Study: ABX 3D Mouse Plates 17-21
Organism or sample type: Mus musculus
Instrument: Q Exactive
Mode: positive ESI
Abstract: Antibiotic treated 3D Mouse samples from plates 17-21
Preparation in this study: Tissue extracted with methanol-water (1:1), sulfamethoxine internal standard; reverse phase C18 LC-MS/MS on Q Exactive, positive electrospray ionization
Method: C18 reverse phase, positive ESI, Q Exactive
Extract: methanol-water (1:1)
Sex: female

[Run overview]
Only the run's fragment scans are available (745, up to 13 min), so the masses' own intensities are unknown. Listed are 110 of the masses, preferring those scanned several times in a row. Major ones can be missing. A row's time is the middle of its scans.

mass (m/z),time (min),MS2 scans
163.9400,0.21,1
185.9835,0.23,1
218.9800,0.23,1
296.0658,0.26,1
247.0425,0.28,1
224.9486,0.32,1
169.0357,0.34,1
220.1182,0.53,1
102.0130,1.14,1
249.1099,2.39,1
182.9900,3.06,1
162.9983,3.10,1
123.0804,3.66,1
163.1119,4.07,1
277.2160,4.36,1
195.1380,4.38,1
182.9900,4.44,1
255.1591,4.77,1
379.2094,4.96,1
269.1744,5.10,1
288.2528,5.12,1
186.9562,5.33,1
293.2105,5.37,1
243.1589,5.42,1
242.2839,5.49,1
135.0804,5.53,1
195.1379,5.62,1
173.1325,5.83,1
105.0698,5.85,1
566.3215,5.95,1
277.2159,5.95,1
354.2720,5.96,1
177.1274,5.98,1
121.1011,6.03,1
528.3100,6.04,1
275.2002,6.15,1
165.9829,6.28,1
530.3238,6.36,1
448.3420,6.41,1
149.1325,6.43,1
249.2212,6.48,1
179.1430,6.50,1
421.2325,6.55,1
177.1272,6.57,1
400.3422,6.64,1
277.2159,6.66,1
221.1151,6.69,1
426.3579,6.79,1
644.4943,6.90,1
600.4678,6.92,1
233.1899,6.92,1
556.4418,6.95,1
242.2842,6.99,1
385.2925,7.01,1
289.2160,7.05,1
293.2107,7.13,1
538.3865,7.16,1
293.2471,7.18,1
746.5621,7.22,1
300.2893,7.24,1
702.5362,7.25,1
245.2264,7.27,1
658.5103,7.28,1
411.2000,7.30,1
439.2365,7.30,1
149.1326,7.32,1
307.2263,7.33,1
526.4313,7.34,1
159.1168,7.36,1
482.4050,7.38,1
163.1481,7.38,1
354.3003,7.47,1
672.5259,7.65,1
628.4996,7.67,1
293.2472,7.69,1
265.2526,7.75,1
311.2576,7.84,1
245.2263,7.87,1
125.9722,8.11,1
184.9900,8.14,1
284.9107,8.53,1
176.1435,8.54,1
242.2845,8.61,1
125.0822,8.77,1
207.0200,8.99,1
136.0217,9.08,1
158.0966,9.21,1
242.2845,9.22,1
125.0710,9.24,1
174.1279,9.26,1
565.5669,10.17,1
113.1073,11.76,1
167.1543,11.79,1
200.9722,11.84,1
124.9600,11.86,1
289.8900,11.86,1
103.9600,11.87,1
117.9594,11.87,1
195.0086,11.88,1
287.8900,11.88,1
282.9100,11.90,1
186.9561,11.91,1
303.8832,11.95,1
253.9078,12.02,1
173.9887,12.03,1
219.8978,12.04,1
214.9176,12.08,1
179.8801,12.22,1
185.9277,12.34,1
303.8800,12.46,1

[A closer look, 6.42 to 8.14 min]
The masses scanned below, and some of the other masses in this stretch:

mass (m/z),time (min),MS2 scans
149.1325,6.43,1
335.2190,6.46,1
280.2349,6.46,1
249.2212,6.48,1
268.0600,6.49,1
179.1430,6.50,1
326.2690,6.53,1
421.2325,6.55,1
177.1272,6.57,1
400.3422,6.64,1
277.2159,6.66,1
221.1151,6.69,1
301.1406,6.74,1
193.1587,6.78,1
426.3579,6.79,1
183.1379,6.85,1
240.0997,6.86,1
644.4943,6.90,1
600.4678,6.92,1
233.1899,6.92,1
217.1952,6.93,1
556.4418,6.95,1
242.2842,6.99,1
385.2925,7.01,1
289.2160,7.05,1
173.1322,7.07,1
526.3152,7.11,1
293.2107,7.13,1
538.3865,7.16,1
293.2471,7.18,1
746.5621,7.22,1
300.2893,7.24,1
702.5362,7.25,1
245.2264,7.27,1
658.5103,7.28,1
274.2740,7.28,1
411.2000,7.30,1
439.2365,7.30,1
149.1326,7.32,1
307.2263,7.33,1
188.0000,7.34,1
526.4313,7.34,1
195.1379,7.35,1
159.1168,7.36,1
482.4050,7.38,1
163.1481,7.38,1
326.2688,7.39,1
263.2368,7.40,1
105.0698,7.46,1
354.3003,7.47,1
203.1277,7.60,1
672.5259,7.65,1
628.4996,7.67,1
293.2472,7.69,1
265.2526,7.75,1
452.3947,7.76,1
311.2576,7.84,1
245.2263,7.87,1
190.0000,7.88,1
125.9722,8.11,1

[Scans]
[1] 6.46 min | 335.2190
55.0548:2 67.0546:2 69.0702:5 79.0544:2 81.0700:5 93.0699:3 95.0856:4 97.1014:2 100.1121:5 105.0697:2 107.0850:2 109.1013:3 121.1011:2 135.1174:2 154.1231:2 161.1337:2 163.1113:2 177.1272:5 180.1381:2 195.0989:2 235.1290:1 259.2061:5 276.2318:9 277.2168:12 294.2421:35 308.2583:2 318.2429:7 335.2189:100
Ion formula probably C18H32NaO4+.

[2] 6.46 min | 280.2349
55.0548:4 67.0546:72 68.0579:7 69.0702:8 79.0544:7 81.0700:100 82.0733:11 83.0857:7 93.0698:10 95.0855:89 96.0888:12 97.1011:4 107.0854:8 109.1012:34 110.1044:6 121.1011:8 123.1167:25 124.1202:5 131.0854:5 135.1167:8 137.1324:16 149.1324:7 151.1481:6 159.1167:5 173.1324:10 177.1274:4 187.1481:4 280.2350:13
Ion formula C18H31O2+; adduct and structure open. Likely class: Fatty Acyls. The selected precursor is its M+1 isotope peak.

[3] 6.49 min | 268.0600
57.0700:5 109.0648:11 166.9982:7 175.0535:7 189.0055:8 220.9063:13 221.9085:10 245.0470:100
Fragments with one fitting formula: 109.0648 C7H9O+, 57.0700 C4H9+.

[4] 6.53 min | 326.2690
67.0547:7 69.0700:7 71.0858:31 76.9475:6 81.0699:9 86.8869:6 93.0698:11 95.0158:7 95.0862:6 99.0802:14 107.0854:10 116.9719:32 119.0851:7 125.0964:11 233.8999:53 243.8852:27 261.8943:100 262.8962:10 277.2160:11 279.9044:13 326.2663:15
Ion formula C19H36NO3+; adduct and structure open. A better scan would help confirm this. Much of the strong signal is not assigned to this ion.

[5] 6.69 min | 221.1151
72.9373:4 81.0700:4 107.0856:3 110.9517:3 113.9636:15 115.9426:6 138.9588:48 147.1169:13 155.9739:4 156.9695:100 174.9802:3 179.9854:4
Likely inorganic or metal-containing ion.

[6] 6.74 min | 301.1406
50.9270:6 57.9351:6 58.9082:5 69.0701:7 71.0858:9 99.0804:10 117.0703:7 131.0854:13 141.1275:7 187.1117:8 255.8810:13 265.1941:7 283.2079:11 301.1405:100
Ion formula probably C16H22NaO4+. A better scan would help confirm this.
Peak formulas, by exact mass:
301.1405: C16H22NaO4+ precursor
187.1117: C13H15O+ loss of C3H7NaO3
141.1275: C9H17O+ loss of C7H5NaO3
131.0854: C10H11+ loss of C6H11NaO4
117.0703: C9H9+ loss of C7H13NaO4
99.0804: C6H11O+
71.0858: C5H11+
69.0701: C5H9+

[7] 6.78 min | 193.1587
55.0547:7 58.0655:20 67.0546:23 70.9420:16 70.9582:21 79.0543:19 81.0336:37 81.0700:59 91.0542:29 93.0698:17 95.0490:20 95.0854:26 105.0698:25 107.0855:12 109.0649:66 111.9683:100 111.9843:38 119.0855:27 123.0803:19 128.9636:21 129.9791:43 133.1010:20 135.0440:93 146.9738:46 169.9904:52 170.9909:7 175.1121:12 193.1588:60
Ion formula C13H21O+; adduct and structure open.

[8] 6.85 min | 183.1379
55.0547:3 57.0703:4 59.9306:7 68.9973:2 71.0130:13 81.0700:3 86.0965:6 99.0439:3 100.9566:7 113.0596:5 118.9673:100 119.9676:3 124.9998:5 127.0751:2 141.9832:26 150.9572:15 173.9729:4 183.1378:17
Ion formula probably C11H19O2+. Much of the strong signal is not assigned to this ion.

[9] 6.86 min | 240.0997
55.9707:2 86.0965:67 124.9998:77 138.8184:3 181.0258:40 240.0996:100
[M]+ of C8H19NO5P; a weak lead is C[N+](C)(C)CCOP(=O)(O)OCCC=O or something close to it.
Peak formulas, by exact mass:
240.0996: C8H19NO5P+ precursor
181.0258: C5H10O5P+ loss of C3H9N
124.9998: C2H6O4P+ loss of C6H13NO
86.0965: C5H12N+ loss of C3H7O5P

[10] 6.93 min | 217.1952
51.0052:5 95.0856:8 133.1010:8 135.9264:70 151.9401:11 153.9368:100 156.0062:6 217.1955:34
Ion formula C16H25+; adduct and structure open. A better scan would help confirm this. Much of the strong signal is not assigned to this ion.

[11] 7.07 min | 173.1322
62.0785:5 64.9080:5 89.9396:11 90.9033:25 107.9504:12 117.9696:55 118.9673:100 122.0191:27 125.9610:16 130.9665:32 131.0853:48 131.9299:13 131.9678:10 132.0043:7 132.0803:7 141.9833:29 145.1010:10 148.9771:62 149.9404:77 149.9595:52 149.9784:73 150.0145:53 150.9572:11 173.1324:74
Ion formula C13H17+; adduct and structure open. A better scan would help confirm this. Much of the strong signal is not assigned to this ion.

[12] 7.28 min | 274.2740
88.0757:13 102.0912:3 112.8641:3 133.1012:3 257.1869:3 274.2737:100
Ion formula C16H36NO2+; adduct and structure open.
Peak formulas, by exact mass:
274.2737: C16H36NO2+ precursor
102.0912: C5H12NO+ loss of C11H24O
88.0757: C4H10NO+ loss of C12H26O

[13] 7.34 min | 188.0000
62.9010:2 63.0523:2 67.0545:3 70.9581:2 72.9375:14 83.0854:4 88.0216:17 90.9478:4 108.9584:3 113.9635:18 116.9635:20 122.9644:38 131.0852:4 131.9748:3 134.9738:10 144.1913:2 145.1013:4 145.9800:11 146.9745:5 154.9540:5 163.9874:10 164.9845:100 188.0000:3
Likely inorganic or metal-containing ion.

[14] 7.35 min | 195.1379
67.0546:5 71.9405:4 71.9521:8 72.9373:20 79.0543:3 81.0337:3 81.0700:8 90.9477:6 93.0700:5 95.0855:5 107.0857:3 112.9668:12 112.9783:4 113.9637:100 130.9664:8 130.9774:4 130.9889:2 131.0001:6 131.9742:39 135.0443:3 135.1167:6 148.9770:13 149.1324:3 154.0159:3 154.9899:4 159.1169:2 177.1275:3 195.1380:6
Likely formula C12H18O2 ([M+H]+, ion C12H19O2+). Much of the strong signal is not assigned to this ion.

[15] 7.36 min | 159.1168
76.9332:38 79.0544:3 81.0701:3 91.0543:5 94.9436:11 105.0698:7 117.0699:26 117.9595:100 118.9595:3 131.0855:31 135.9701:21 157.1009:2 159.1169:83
Ion formula C12H15+; adduct and structure open. Much of the strong signal is not assigned to this ion.

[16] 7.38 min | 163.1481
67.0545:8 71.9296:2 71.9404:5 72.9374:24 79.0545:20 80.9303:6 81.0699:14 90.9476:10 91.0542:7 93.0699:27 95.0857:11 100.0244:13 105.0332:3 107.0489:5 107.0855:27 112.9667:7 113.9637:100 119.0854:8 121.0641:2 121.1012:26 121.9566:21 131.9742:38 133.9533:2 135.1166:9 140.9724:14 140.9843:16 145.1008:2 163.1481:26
Ion formula probably C12H19+. Much of the strong signal is not assigned to this ion.

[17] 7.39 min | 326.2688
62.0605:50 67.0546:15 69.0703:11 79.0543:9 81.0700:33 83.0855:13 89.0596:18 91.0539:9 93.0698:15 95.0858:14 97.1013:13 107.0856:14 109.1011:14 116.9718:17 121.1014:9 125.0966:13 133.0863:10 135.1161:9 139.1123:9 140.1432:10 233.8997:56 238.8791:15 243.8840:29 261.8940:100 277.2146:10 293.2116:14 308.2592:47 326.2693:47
Ion formula C19H36NO3+; adduct and structure open. A better scan would help confirm this.
Peak formulas, by exact mass:
326.2693: C19H36NO3+ precursor
308.2592: C19H34NO2+ loss of H2O
140.1432: C9H18N+ loss of C10H18O3
139.1123: C9H15O+ loss of C10H21NO2
135.1161: C10H15+ loss of C9H21NO3
125.0966: C8H13O+
121.1014: C9H13+
109.1011: C8H13+
107.0856: C8H11+
97.1013: C7H13+
95.0858: C7H11+
93.0698: C7H9+
91.0539: C7H7+
83.0855: C6H11+
81.0700: C6H9+
79.0543: C6H7+
69.0703: C5H9+
67.0546: C5H7+
62.0605: C2H8NO+

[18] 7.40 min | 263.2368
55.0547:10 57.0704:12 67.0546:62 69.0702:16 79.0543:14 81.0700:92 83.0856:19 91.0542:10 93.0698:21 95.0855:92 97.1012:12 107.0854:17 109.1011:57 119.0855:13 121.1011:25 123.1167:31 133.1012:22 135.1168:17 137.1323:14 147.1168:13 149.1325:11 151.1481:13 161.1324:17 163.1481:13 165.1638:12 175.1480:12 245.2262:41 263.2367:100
Ion formula C18H31O+; adduct and structure open.
Peak formulas, by exact mass:
263.2367: C18H31O+ precursor
245.2262: C18H29+ loss of H2O
175.1480: C13H19+ loss of C5H12O
165.1638: C12H21+ loss of C6H10O
163.1481: C12H19+ loss of C6H12O
161.1324: C12H17+ loss of C6H14O
151.1481: C11H19+ loss of C7H12O
149.1325: C11H17+ loss of C7H14O
147.1168: C11H15+ loss of C7H16O
137.1323: C10H17+ loss of C8H14O
135.1168: C10H15+ loss of C8H16O
133.1012: C10H13+ loss of C8H18O
123.1167: C9H15+ loss of C9H16O
121.1011: C9H13+ loss of C9H18O
119.0855: C9H11+ loss of C9H20O
109.1011: C8H13+ loss of C10H18O
107.0854: C8H11+ loss of C10H20O
97.1012: C7H13+ loss of C11H18O
95.0855: C7H11+ loss of C11H20O
93.0698: C7H9+ loss of C11H22O
91.0542: C7H7+ loss of C11H24O
83.0856: C6H11+ loss of C12H20O
81.0700: C6H9+ loss of C12H22O
79.0543: C6H7+ loss of C12H24O
69.0702: C5H9+ loss of C13H22O
67.0546: C5H7+ loss of C13H24O
57.0704: C4H9+
55.0547: C4H7+

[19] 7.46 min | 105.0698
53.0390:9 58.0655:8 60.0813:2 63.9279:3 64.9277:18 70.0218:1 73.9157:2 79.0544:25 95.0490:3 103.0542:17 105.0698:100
Ion formula C8H9+; adduct and structure open.

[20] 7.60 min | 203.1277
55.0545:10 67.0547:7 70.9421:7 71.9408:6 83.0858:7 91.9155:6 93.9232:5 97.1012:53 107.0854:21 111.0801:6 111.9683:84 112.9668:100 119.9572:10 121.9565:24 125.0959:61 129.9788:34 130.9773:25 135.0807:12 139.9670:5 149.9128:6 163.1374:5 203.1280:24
Ion formula C10H19O4+; adduct and structure open. A better scan would help confirm this. Much of the strong signal is not assigned to this ion.

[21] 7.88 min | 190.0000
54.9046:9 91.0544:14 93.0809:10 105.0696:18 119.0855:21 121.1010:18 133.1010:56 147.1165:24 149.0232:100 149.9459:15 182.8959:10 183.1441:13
Unassigned.

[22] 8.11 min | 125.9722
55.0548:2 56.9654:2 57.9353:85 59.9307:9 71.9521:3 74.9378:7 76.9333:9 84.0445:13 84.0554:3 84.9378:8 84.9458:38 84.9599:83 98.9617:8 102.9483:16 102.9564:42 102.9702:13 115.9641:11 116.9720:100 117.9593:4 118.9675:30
Likely inorganic or metal-containing ion.

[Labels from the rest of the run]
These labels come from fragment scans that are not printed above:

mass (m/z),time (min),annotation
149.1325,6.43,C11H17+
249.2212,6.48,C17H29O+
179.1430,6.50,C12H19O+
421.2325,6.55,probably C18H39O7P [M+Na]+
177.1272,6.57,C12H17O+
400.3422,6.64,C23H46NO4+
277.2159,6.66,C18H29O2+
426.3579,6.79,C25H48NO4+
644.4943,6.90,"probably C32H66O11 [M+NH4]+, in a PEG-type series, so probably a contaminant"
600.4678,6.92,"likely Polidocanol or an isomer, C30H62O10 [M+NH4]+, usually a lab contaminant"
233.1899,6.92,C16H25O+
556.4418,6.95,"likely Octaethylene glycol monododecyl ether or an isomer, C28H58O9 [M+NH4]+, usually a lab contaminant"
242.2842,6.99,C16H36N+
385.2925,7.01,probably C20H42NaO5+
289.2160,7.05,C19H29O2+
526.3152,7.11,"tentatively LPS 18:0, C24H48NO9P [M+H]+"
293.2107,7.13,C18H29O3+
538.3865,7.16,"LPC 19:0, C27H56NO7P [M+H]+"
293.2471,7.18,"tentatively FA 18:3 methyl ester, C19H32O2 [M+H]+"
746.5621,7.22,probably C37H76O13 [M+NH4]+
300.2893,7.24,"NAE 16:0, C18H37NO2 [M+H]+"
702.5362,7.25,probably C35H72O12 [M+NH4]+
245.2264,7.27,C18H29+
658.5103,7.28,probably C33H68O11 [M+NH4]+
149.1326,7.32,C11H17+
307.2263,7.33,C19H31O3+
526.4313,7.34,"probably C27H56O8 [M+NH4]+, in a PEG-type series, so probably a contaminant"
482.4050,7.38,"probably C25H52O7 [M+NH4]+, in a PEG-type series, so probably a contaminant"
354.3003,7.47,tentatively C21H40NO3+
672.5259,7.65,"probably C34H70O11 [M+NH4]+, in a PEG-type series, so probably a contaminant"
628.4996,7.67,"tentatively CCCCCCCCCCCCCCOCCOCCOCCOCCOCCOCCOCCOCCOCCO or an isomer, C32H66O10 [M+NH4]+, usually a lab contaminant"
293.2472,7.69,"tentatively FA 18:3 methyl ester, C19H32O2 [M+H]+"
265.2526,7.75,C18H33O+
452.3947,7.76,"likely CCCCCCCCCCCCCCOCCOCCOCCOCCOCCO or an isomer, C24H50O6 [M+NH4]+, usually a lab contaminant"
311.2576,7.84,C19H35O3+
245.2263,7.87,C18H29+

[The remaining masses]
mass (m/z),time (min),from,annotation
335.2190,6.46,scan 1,tentatively C18H32NaO4+
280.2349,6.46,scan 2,perhaps an isotope peak of C18H31O2+
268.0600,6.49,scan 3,unassigned
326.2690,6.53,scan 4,probably C19H36NO3+ (the spectrum may be mixed)
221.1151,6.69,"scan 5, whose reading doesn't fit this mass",unassigned
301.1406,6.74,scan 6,tentatively C16H22NaO4+
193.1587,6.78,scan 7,probably C13H21O+
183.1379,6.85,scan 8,tentatively C11H19O2+ (the spectrum may be mixed)
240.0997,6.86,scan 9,"tentatively C[N+](C)(C)CCOP(=O)(O)OCCC=O or an isomer, C8H19NO5P [M]+"
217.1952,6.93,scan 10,probably C16H25+ (the spectrum may be mixed)
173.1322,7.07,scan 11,probably C13H17+ (the spectrum may be mixed)
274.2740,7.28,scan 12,C16H36NO2+
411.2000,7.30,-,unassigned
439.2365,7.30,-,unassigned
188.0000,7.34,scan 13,probably an inorganic or metal-containing ion
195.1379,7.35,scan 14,probably C12H18O2 [M+H]+ (the spectrum may be mixed)
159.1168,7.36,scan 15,probably C12H15+ (the spectrum may be mixed)
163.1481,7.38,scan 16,tentatively C12H19+ (the spectrum may be mixed)
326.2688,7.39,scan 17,probably C19H36NO3+
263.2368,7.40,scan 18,C18H31O+
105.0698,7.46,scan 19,probably C8H9+
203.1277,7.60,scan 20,probably C10H19O4+ (the spectrum may be mixed)
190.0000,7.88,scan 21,unassigned
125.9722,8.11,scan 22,probably an inorganic or metal-containing ion